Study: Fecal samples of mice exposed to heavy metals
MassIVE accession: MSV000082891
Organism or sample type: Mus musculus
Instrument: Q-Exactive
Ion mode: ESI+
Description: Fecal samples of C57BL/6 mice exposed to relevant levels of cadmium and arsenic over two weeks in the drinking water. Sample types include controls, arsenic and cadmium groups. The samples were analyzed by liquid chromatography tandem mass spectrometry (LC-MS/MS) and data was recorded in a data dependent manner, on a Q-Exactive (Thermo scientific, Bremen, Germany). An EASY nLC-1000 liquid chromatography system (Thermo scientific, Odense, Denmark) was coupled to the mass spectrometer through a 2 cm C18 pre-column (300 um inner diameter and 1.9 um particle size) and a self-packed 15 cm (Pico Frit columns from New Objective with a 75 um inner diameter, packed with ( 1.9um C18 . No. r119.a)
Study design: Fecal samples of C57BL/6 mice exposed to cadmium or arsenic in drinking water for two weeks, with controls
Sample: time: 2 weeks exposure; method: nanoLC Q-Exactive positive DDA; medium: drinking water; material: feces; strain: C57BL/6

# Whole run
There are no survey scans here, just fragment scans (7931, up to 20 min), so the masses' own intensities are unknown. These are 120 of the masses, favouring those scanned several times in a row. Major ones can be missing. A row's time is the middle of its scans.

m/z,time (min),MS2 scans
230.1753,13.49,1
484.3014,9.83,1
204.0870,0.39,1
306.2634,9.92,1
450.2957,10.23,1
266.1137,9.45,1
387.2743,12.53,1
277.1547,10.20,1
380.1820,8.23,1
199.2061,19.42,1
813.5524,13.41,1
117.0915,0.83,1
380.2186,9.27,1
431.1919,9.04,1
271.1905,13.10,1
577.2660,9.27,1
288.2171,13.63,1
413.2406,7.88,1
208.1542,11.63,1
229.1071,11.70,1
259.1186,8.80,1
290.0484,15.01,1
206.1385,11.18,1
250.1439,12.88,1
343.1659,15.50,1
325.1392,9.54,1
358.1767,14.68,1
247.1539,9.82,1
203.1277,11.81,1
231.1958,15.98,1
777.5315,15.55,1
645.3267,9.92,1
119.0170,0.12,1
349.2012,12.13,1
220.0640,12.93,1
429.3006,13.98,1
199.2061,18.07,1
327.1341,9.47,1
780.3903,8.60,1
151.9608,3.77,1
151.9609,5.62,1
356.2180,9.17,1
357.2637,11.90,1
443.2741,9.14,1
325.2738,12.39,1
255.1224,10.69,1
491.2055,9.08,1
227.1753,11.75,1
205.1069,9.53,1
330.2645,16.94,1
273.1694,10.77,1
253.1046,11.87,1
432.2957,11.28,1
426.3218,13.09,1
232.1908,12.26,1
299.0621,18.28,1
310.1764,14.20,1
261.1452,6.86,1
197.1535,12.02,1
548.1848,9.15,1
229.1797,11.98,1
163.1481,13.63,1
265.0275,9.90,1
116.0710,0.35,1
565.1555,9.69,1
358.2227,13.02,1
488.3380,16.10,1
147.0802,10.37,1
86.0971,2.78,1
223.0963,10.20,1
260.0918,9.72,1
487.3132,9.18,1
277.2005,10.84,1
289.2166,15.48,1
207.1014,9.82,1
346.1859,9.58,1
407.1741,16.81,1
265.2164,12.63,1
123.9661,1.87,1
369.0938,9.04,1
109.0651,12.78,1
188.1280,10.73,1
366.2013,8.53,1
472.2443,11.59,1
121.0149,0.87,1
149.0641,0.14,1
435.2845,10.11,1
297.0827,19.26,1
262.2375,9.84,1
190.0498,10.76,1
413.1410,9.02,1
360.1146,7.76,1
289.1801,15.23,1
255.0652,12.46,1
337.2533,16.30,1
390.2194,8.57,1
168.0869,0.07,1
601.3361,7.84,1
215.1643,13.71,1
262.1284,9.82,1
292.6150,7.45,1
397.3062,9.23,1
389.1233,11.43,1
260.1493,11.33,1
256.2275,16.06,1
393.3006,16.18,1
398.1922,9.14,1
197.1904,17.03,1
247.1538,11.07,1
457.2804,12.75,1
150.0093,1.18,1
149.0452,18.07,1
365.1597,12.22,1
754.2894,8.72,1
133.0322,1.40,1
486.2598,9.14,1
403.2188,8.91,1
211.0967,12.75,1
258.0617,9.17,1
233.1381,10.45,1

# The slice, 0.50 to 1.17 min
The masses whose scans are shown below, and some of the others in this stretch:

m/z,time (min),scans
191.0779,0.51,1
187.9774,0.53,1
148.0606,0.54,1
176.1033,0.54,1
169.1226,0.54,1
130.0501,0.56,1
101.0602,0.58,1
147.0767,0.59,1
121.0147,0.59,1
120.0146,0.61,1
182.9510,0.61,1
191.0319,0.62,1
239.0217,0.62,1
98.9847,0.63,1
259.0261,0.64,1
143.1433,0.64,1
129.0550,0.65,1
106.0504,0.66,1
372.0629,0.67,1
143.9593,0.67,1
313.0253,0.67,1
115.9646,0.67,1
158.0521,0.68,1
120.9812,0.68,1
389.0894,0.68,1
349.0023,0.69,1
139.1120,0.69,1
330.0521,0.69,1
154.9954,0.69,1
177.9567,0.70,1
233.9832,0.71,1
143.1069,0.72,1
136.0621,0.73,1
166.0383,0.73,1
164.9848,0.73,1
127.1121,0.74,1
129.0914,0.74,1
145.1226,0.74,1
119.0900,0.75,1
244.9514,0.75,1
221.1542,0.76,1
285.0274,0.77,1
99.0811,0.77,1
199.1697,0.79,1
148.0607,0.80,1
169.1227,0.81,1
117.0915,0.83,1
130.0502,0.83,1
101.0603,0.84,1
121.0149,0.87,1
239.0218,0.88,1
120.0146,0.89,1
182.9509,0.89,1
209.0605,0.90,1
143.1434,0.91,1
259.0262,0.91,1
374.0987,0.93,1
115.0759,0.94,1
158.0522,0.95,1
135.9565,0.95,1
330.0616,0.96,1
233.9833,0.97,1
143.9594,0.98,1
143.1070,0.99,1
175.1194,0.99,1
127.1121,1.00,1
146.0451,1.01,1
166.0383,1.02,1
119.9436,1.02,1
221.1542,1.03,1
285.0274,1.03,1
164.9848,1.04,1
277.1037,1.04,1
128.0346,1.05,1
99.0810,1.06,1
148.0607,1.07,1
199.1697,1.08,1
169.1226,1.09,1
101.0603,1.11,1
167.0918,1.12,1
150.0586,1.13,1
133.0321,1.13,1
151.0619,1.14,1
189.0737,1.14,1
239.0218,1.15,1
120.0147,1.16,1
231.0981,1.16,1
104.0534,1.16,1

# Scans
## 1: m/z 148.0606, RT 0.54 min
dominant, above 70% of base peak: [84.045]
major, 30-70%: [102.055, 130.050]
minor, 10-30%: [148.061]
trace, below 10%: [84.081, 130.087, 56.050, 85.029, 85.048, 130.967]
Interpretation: Neutral formula C5H9NO4 ([M+H]+); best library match glutamic acid, SMILES NC(CCC(=O)O)C(=O)O. Belongs to Organic acids and derivatives / Carboxylic acids and derivatives.
Annotated peaks:
148.061 C5H10NO4+ precursor
130.050 C5H8NO3+ loss of H2O
102.055 C4H8NO2+ loss of CH2O2
85.029 C4H5O2+ loss of CH5NO2
84.045 C4H6NO+ loss of CH2O2 + H2O
56.050 C3H6N+ loss of C2H4O4

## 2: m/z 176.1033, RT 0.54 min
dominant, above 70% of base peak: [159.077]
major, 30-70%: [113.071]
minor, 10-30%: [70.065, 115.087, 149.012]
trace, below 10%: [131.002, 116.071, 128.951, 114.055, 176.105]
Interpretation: [M+H]+ of C6H13N3O3. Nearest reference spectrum Citrulline, NC(=O)NCCCC(N)C(=O)O; the fit is partial, so an isomer is as likely. Belongs to Carboxylic acids and derivatives.
Annotated peaks:
176.105 C6H14N3O3+ precursor
159.077 C6H11N2O3+ loss of NH3
116.071 C5H10NO2+ loss of CH4N2O
115.087 C5H11N2O+ loss of CH3NO2
114.055 C5H8NO2+ loss of CH6N2O
113.071 C5H9N2O+ loss of CH5NO2
70.065 C4H8N+

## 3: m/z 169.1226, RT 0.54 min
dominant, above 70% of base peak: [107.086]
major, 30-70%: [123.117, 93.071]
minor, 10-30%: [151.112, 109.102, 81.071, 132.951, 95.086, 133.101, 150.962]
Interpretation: Likely formula C10H16O2 ([M+H]+, ion C10H17O2+). Estimated probability 0.97.
Annotated peaks:
151.112 C10H15O+ loss of H2O
133.101 C10H13+ loss of 2 H2O
123.117 C9H15+ loss of CH2O2
109.102 C8H13+ loss of C2H4O2
107.086 C8H11+ loss of C2H6O2
95.086 C7H11+ loss of C3H6O2
93.071 C7H9+ loss of C3H8O2
81.071 C6H9+ loss of C4H8O2

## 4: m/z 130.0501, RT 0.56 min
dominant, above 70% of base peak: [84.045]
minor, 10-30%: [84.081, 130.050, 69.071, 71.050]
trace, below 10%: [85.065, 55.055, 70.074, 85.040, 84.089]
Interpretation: The ion is C5H8NO3+. Estimated probability 0.92.
Ranked candidates:
Pyroglutamic acid, O=C1CCC(C(=O)O)N1 as [M+H]+ (0.22)
glutamic acid, NC(CCC(=O)O)C(=O)O as [M+H-H2O]+ (0.16)
4-hydroxy-2,3-dihydro-1H-pyrrole-2-carboxylic acid, O=C(O)C1CC(O)=CN1 as [M+H]+ (0.06)
not listed (0.56)
Annotated peaks:
130.050 C5H8NO3+ precursor
84.045 C4H6NO+ loss of CH2O2
71.050 C4H7O+ loss of CHNO2
55.055 C4H7+ loss of CHNO3

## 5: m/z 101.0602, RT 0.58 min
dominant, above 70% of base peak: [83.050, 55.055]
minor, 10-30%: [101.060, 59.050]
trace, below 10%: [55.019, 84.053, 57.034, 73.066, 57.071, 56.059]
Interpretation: The ion is C5H9O2+. Estimated probability 1.00. Likely class: Lactones.
Annotated peaks:
101.060 C5H9O2+ precursor
83.050 C5H7O+ loss of H2O
59.050 C3H7O+ loss of C2H2O
55.055 C4H7+ loss of CH2O2

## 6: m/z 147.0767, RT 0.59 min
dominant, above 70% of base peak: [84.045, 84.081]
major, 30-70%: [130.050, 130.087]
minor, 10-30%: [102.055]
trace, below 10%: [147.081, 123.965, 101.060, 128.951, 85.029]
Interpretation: Glutamine, NC(=O)CCC(N)C(=O)O; C5H10N2O3, [M+H]+. No standard was run. Estimated probability 0.92. Likely class: Carboxylic acids and derivatives.
Ranked candidates for C5H10N2O3 [M+H]+:
Glutamine, NC(=O)CCC(N)C(=O)O (0.92)
not listed (0.08)
Annotated peaks:
130.050 C5H8NO3+ loss of NH3
102.055 C4H8NO2+ loss of CH3NO
84.045 C4H6NO+ loss of CH5NO2

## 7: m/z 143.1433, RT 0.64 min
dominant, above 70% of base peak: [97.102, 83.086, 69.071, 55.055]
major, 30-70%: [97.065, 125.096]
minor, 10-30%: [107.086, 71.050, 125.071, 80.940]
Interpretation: Likely formula C9H18O ([M+H]+, ion C9H19O+). Estimated probability 0.99.
Annotated peaks:
97.102 C7H13+ loss of C2H6O
83.086 C6H11+ loss of C3H8O
71.050 C4H7O+ loss of C5H12
69.071 C5H9+ loss of C4H10O
55.055 C4H7+ loss of C5H12O

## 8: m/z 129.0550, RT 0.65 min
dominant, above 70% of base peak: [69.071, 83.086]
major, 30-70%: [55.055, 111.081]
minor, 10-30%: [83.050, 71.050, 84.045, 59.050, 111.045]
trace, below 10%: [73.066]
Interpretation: The ion is C6H9O3+. Estimated probability 0.99.
Annotated peaks:
111.045 C6H7O2+ loss of H2O
83.050 C5H7O+ loss of CH2O2
73.066 C4H9O+ loss of C2O2
71.050 C4H7O+ loss of C2H2O2
59.050 C3H7O+ loss of C3H2O2
55.055 C4H7+ loss of C2H2O3

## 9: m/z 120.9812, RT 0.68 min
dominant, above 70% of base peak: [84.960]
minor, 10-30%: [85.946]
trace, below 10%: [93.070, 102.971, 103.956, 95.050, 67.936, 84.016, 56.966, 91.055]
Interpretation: Probably not a sample metabolite as such: calcium adduct ion, CaCH5O4+. Estimated probability 0.77.

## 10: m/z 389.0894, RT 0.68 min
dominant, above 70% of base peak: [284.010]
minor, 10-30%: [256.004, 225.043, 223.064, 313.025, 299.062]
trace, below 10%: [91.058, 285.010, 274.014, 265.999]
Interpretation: Probably not a sample metabolite as such: iron adduct ion, FeC15H25O8+. Estimated probability 0.77.

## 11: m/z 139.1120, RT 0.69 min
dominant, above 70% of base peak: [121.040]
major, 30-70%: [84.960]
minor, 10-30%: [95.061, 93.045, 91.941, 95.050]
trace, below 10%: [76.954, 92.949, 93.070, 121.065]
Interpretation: The ion is C9H15O+. This scan alone may not settle the call. Some main peaks are unassigned, so the spectrum may be mixed.

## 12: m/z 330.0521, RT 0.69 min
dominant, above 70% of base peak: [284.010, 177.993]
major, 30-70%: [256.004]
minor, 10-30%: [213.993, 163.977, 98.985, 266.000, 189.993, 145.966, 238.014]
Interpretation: Losses from the precursor: C2H6O to 284.010. Formula candidates: C13H13N3NaO4S+ 0.12. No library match.

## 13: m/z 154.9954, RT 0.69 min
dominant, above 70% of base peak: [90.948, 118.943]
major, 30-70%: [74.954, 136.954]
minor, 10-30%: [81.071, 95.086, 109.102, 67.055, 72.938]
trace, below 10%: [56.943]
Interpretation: No confident formula. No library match.

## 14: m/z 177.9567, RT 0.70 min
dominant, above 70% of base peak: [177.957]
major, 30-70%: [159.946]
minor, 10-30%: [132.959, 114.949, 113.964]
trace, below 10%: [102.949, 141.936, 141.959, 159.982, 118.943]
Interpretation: Likely inorganic or metal-containing ion. Estimated probability 0.80.

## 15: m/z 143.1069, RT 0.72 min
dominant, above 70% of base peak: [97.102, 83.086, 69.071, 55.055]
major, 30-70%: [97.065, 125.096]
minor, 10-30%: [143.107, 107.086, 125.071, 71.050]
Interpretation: Likely formula C8H14O2 ([M+H]+, ion C8H15O2+). Estimated probability 0.84.
Annotated peaks:
143.107 C8H15O2+ precursor
125.096 C8H13O+ loss of H2O
107.086 C8H11+ loss of 2 H2O
97.102 C7H13+ loss of CH2O2
97.065 C6H9O+ loss of C2H6O
83.086 C6H11+ loss of C2H4O2
71.050 C4H7O+ loss of C4H8O
69.071 C5H9+ loss of C3H6O2
55.055 C4H7+ loss of C4H8O2

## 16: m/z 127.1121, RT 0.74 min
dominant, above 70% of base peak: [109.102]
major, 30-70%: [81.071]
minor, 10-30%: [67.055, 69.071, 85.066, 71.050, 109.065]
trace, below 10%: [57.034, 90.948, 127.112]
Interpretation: The ion is C8H15O+. Estimated probability 1.00.
Annotated peaks:
127.112 C8H15O+ precursor
109.102 C8H13+ loss of H2O
85.066 C5H9O+ loss of C3H6
81.071 C6H9+ loss of C2H6O
71.050 C4H7O+ loss of C4H8
69.071 C5H9+ loss of C3H6O
67.055 C5H7+ loss of C3H8O
57.034 C3H5O+ loss of C5H10

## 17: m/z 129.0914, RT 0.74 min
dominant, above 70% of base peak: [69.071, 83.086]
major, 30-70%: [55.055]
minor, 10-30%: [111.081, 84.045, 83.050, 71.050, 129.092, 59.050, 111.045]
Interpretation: Likely formula C7H12O2 ([M+H]+, ion C7H13O2+). Estimated probability 0.91.
Annotated peaks:
129.092 C7H13O2+ precursor
111.081 C7H11O+ loss of H2O
83.086 C6H11+ loss of CH2O2
83.050 C5H7O+ loss of C2H6O
71.050 C4H7O+ loss of C3H6O
69.071 C5H9+ loss of C2H4O2
59.050 C3H7O+ loss of C4H6O
55.055 C4H7+ loss of C3H6O2

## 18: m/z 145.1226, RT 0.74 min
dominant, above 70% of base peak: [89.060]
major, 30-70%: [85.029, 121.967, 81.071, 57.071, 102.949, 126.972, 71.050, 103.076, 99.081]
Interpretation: The ion is C8H17O2+. Estimated probability 1.00.
Annotated peaks:
103.076 C5H11O2+ loss of C3H6
99.081 C6H11O+ loss of C2H6O
81.071 C6H9+
71.050 C4H7O+ loss of C4H10O
57.071 C4H9+ loss of C4H8O2

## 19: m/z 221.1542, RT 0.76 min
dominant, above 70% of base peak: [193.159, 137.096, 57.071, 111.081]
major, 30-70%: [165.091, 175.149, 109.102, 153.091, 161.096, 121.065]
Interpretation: The ion is C14H21O2+. Estimated probability 1.00.
Annotated peaks:
193.159 C13H21O+ loss of CO
175.149 C13H19+ loss of CH2O2
165.091 C10H13O2+ loss of C4H8
161.096 C11H13O+ loss of C3H8O
153.091 C9H13O2+ loss of C5H8
137.096 C9H13O+ loss of C5H8O
121.065 C8H9O+
111.081 C7H11O+
109.102 C8H13+
57.071 C4H9+

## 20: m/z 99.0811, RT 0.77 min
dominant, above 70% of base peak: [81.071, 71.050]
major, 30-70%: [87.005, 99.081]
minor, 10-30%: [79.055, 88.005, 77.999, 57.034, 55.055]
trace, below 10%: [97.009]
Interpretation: The ion is C6H11O+. Estimated probability 0.92.
Annotated peaks:
99.081 C6H11O+ precursor
81.071 C6H9+ loss of H2O
71.050 C4H7O+ loss of C2H4
57.034 C3H5O+ loss of C3H6
55.055 C4H7+ loss of C2H4O

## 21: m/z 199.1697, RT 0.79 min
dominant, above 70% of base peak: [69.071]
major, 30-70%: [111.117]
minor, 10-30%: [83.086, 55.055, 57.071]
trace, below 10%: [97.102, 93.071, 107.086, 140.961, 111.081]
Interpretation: The ion is C12H23O2+. Estimated probability 1.00.
Annotated peaks:
111.117 C8H15+ loss of C4H8O2
111.081 C7H11O+ loss of C5H12O
107.086 C8H11+
97.102 C7H13+
93.071 C7H9+
83.086 C6H11+
69.071 C5H9+
57.071 C4H9+
55.055 C4H7+

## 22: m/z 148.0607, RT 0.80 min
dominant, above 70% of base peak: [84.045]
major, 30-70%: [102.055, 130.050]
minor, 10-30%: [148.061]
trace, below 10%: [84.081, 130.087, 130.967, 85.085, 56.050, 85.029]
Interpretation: [M+H]+, C5H9NO4, NC(CCC(=O)O)C(=O)O, glutamic acid [level 2]. Class: Organic acids and derivatives / Carboxylic acids and derivatives.
Annotated peaks:
148.061 C5H10NO4+ precursor
130.050 C5H8NO3+ loss of H2O
102.055 C4H8NO2+ loss of CH2O2
85.029 C4H5O2+ loss of CH5NO2
84.045 C4H6NO+ loss of CH2O2 + H2O
56.050 C3H6N+ loss of C2H4O4

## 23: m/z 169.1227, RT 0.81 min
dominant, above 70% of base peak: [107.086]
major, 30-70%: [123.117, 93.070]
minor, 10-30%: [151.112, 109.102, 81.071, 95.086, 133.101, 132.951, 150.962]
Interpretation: Likely formula C10H16O2 ([M+H]+, ion C10H17O2+). Estimated probability 0.98.
Annotated peaks:
151.112 C10H15O+ loss of H2O
133.101 C10H13+ loss of 2 H2O
123.117 C9H15+ loss of CH2O2
109.102 C8H13+ loss of C2H4O2
107.086 C8H11+ loss of C2H6O2
95.086 C7H11+ loss of C3H6O2
93.070 C7H9+ loss of C3H8O2
81.071 C6H9+ loss of C4H8O2

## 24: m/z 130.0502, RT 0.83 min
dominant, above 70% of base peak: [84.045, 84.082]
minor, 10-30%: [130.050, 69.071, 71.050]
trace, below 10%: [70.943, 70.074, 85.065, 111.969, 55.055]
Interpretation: The ion is C5H8NO3+. Estimated probability 0.92.
Ranked candidates:
Pyroglutamic acid, O=C1CCC(C(=O)O)N1 as [M+H]+ (0.23)
glutamic acid, NC(CCC(=O)O)C(=O)O as [M+H-H2O]+ (0.16)
4-hydroxy-2,3-dihydro-1H-pyrrole-2-carboxylic acid, O=C(O)C1CC(O)=CN1 as [M+H]+ (0.06)
not listed (0.55)
Annotated peaks:
130.050 C5H8NO3+ precursor
84.045 C4H6NO+ loss of CH2O2
71.050 C4H7O+ loss of CHNO2
55.055 C4H7+ loss of CHNO3

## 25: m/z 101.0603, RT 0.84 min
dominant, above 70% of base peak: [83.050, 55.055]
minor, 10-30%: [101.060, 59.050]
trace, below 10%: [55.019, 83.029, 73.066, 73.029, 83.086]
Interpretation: The ion is C5H9O2+. Estimated probability 1.00. Likely class: Lactones.
Annotated peaks:
101.060 C5H9O2+ precursor
83.050 C5H7O+ loss of H2O
59.050 C3H7O+ loss of C2H2O
55.055 C4H7+ loss of CH2O2

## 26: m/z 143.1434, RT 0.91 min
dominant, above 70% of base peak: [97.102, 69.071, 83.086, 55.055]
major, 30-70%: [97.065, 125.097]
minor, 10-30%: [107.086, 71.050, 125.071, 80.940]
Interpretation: Likely formula C9H18O ([M+H]+, ion C9H19O+). Estimated probability 0.99.
Annotated peaks:
97.102 C7H13+ loss of C2H6O
83.086 C6H11+ loss of C3H8O
71.050 C4H7O+ loss of C5H12
69.071 C5H9+ loss of C4H10O
55.055 C4H7+ loss of C5H12O

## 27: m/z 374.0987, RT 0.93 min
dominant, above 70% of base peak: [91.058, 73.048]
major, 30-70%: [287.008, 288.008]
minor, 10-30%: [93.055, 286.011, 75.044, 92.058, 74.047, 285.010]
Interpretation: Fragments with one fitting formula: 93.055 C3H9O3+, 75.044 C3H7O2+. No confident formula. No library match.

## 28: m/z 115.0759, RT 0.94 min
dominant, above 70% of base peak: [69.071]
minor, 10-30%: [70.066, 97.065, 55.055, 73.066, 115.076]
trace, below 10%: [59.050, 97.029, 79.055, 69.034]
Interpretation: Best formula C6H10O2 as [M+H]+; not identified further.
Annotated peaks:
115.076 C6H11O2+ precursor
97.065 C6H9O+ loss of H2O
73.066 C4H9O+ loss of C2H2O
69.071 C5H9+ loss of CH2O2
59.050 C3H7O+ loss of C3H4O
55.055 C4H7+ loss of C2H4O2

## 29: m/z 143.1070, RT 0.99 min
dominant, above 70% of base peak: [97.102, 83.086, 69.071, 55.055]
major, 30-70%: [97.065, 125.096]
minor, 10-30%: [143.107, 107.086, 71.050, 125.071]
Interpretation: Likely formula C8H14O2 ([M+H]+, ion C8H15O2+). Estimated probability 0.84.
Annotated peaks:
143.107 C8H15O2+ precursor
125.096 C8H13O+ loss of H2O
107.086 C8H11+ loss of 2 H2O
97.102 C7H13+ loss of CH2O2
97.065 C6H9O+ loss of C2H6O
83.086 C6H11+ loss of C2H4O2
71.050 C4H7O+ loss of C4H8O
69.071 C5H9+ loss of C3H6O2
55.055 C4H7+ loss of C4H8O2

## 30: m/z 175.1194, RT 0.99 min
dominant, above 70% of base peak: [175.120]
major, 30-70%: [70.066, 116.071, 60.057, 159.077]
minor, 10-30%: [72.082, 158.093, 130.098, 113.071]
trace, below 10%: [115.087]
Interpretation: Tentative: Arginine (C6H14N4O2, [M+H]+), N=C(N)NCCCC(N)C(=O)O, or a close isomer. Class: Carboxylic acids and derivatives.
Annotated peaks:
175.120 C6H15N4O2+ precursor
158.093 C6H12N3O2+ loss of NH3
130.098 C5H12N3O+ loss of CH3NO
116.071 C5H10NO2+ loss of CH5N3
115.087 C5H11N2O+ loss of CH4N2O
113.071 C5H9N2O+ loss of CH6N2O
72.082 C4H10N+
70.066 C4H8N+

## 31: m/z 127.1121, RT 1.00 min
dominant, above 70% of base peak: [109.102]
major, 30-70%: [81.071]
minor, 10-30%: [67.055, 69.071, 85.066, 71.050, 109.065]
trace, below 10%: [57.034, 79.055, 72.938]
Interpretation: The ion is C8H15O+. Estimated probability 1.00.
Annotated peaks:
109.102 C8H13+ loss of H2O
85.066 C5H9O+ loss of C3H6
81.071 C6H9+ loss of C2H6O
79.055 C6H7+
71.050 C4H7O+ loss of C4H8
69.071 C5H9+ loss of C3H6O
67.055 C5H7+ loss of C3H8O
57.034 C3H5O+ loss of C5H10

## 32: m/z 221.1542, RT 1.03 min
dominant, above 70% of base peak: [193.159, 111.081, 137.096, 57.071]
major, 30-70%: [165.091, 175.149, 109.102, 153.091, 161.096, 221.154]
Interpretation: The ion is C14H21O2+. Estimated probability 1.00.
Annotated peaks:
221.154 C14H21O2+ precursor
193.159 C13H21O+ loss of CO
175.149 C13H19+ loss of CH2O2
165.091 C10H13O2+ loss of C4H8
161.096 C11H13O+ loss of C3H8O
153.091 C9H13O2+ loss of C5H8
137.096 C9H13O+ loss of C5H8O
111.081 C7H11O+
109.102 C8H13+
57.071 C4H9+

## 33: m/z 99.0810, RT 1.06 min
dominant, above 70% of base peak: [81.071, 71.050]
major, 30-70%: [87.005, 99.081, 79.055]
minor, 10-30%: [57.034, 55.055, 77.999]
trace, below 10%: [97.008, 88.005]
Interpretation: The ion is C6H11O+. Estimated probability 0.92.
Annotated peaks:
99.081 C6H11O+ precursor
81.071 C6H9+ loss of H2O
71.050 C4H7O+ loss of C2H4
57.034 C3H5O+ loss of C3H6
55.055 C4H7+ loss of C2H4O

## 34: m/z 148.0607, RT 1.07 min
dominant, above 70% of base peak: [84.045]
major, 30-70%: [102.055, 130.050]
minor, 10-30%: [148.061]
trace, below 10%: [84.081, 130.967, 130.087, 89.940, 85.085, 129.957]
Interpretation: [M+H]+, C5H9NO4, NC(CCC(=O)O)C(=O)O, glutamic acid [level 2]. Belongs to Carboxylic acids and derivatives.
Annotated peaks:
148.061 C5H10NO4+ precursor
130.050 C5H8NO3+ loss of H2O
102.055 C4H8NO2+ loss of CH2O2
84.045 C4H6NO+ loss of CH2O2 + H2O

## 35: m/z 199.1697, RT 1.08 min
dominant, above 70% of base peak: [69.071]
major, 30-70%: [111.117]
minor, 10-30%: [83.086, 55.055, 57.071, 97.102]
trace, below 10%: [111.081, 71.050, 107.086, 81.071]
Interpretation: The ion is C12H23O2+. Estimated probability 1.00.
Annotated peaks:
111.117 C8H15+ loss of C4H8O2
111.081 C7H11O+ loss of C5H12O
107.086 C8H11+
97.102 C7H13+
83.086 C6H11+
81.071 C6H9+
71.050 C4H7O+
69.071 C5H9+
57.071 C4H9+
55.055 C4H7+

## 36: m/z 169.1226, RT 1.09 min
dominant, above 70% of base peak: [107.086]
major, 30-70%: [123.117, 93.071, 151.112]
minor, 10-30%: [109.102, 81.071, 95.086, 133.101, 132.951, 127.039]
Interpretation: Likely formula C10H16O2 ([M+H]+, ion C10H17O2+). Estimated probability 0.98.
Annotated peaks:
151.112 C10H15O+ loss of H2O
133.101 C10H13+ loss of 2 H2O
123.117 C9H15+ loss of CH2O2
109.102 C8H13+ loss of C2H4O2
107.086 C8H11+ loss of C2H6O2
95.086 C7H11+ loss of C3H6O2
93.071 C7H9+ loss of C3H8O2
81.071 C6H9+ loss of C4H8O2

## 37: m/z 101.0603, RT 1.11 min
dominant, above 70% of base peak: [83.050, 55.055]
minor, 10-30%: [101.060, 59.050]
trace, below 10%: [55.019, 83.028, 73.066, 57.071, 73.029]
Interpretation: The ion is C5H9O2+. Estimated probability 1.00. Likely class: Lactones.
Annotated peaks:
101.060 C5H9O2+ precursor
83.050 C5H7O+ loss of H2O
59.050 C3H7O+ loss of C2H2O
55.055 C4H7+ loss of CH2O2

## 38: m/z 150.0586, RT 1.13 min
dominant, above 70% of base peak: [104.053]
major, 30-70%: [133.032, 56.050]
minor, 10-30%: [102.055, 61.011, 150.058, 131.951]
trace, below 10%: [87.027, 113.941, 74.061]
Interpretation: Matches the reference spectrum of Methionine. Formula C5H11NO2S, ion [M+H]+, structure CSCCC(N)C(=O)O. Class: Organic acids and derivatives / Carboxylic acids and derivatives.
Annotated peaks:
150.058 C5H12NO2S+ precursor
133.032 C5H9O2S+ loss of NH3
104.053 C4H10NS+ loss of CH2O2
102.055 C4H8NO2+ loss of CH4S
87.027 C4H7S+ loss of CH5NO2
74.061 C3H8NO+ loss of C2H4OS
61.011 C2H5S+ loss of C3H7NO2
56.050 C3H6N+ loss of C2H6O2S

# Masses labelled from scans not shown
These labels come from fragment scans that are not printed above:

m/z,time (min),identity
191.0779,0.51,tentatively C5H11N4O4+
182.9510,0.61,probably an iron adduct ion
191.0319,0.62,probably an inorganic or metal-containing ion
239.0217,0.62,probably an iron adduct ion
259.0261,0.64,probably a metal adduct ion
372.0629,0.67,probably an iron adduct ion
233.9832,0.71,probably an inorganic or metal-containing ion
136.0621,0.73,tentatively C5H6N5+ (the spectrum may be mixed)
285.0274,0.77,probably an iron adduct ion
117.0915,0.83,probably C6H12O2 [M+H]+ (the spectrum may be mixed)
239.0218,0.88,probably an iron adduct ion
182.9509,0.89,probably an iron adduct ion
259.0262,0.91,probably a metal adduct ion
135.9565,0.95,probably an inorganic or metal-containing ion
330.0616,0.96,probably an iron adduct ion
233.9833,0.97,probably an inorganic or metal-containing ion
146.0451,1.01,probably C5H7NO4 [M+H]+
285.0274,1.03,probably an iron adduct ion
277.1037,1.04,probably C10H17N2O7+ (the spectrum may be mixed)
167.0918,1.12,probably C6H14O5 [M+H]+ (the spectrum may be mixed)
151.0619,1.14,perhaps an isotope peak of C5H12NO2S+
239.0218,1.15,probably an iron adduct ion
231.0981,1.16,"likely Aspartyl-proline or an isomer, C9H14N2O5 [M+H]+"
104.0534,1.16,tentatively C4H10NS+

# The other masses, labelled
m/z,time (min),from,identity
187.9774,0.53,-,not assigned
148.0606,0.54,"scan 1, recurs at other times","putatively glutamic acid, C5H9NO4 [M+H]+ (perhaps background, or a peak's tail)"
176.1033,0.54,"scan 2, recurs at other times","tentatively Citrulline or an isomer, C6H13N3O3 [M+H]+ (perhaps background, or a peak's tail)"
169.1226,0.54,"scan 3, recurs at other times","probably C10H16O2 [M+H]+ (perhaps background, or a peak's tail)"
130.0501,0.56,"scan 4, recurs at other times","C5H8NO3+ (perhaps background, or a peak's tail)"
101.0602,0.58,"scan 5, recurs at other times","C5H9O2+ (perhaps background, or a peak's tail)"
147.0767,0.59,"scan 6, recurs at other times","Glutamine, C5H10N2O3 [M+H]+ (perhaps background, or a peak's tail)"
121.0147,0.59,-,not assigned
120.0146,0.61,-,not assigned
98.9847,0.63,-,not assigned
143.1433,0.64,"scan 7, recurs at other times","probably C9H18O [M+H]+ (perhaps background, or a peak's tail)"
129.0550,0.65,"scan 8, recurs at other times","C6H9O3+ (perhaps background, or a peak's tail)"
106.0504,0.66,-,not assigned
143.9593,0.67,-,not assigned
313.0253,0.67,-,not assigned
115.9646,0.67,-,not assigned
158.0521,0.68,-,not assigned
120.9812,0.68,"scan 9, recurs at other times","probably a calcium adduct ion (perhaps background, or a peak's tail)"
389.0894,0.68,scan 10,probably an iron adduct ion
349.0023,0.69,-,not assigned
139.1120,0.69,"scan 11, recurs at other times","probably C9H15O+ (the spectrum may be mixed) (perhaps background, or a peak's tail)"
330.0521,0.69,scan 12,not assigned
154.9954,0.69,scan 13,not assigned
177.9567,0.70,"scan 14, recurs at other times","probably an inorganic or metal-containing ion (perhaps background, or a peak's tail)"
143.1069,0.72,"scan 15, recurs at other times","probably C8H14O2 [M+H]+ (perhaps background, or a peak's tail)"
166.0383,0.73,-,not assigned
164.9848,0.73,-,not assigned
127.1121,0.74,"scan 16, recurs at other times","C8H15O+ (perhaps background, or a peak's tail)"
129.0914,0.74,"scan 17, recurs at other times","probably C7H12O2 [M+H]+ (perhaps background, or a peak's tail)"
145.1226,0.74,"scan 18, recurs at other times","C8H17O2+ (perhaps background, or a peak's tail)"
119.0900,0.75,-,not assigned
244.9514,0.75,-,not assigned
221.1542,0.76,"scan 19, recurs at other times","C14H21O2+ (perhaps background, or a peak's tail)"
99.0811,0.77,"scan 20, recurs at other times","C6H11O+ (perhaps background, or a peak's tail)"
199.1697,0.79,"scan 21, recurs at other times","C12H23O2+ (perhaps background, or a peak's tail)"
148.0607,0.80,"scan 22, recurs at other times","putatively glutamic acid, C5H9NO4 [M+H]+ (perhaps background, or a peak's tail)"
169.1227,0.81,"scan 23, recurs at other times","probably C10H16O2 [M+H]+ (perhaps background, or a peak's tail)"
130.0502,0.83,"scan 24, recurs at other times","C5H8NO3+ (perhaps background, or a peak's tail)"
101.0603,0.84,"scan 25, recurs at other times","C5H9O2+ (perhaps background, or a peak's tail)"
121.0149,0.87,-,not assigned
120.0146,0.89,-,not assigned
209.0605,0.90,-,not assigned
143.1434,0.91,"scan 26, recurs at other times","probably C9H18O [M+H]+ (perhaps background, or a peak's tail)"
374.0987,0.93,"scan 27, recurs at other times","not assigned (perhaps background, or a peak's tail)"
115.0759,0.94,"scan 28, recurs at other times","probably C6H10O2 [M+H]+ (perhaps background, or a peak's tail)"
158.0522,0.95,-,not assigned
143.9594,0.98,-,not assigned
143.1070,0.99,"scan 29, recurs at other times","probably C8H14O2 [M+H]+ (perhaps background, or a peak's tail)"
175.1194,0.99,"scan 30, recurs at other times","tentatively Arginine or an isomer, C6H14N4O2 [M+H]+ (perhaps background, or a peak's tail)"
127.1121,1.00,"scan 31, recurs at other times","C8H15O+ (perhaps background, or a peak's tail)"
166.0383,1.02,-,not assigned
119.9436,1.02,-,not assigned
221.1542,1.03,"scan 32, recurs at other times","C14H21O2+ (perhaps background, or a peak's tail)"
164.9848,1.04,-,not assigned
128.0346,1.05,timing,probably [M+H-H2O]+ of the molecule that gives 146.0451 (C5H7NO4)
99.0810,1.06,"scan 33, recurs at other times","C6H11O+ (perhaps background, or a peak's tail)"
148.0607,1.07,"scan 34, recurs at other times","putatively glutamic acid, C5H9NO4 [M+H]+ (perhaps background, or a peak's tail)"
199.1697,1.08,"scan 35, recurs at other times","C12H23O2+ (perhaps background, or a peak's tail)"
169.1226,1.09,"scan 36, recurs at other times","probably C10H16O2 [M+H]+ (perhaps background, or a peak's tail)"
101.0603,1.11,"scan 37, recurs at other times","C5H9O2+ (perhaps background, or a peak's tail)"
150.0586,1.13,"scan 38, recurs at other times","putatively Methionine, C5H11NO2S [M+H]+ (perhaps background, or a peak's tail)"
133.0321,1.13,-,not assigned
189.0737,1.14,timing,probably [M+Na]+ of the molecule that gives 167.0918 (C6H14O5)
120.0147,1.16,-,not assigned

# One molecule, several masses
- At 1.01 min, 2 masses probably come from one molecule, C5H7NO4: 146.0451 [M+H]+ and 128.0346 [M+H-H2O]+.
- At 1.12 min, 2 masses probably come from one molecule, C6H14O5: 167.0918 [M+H]+ and 189.0737 [M+Na]+.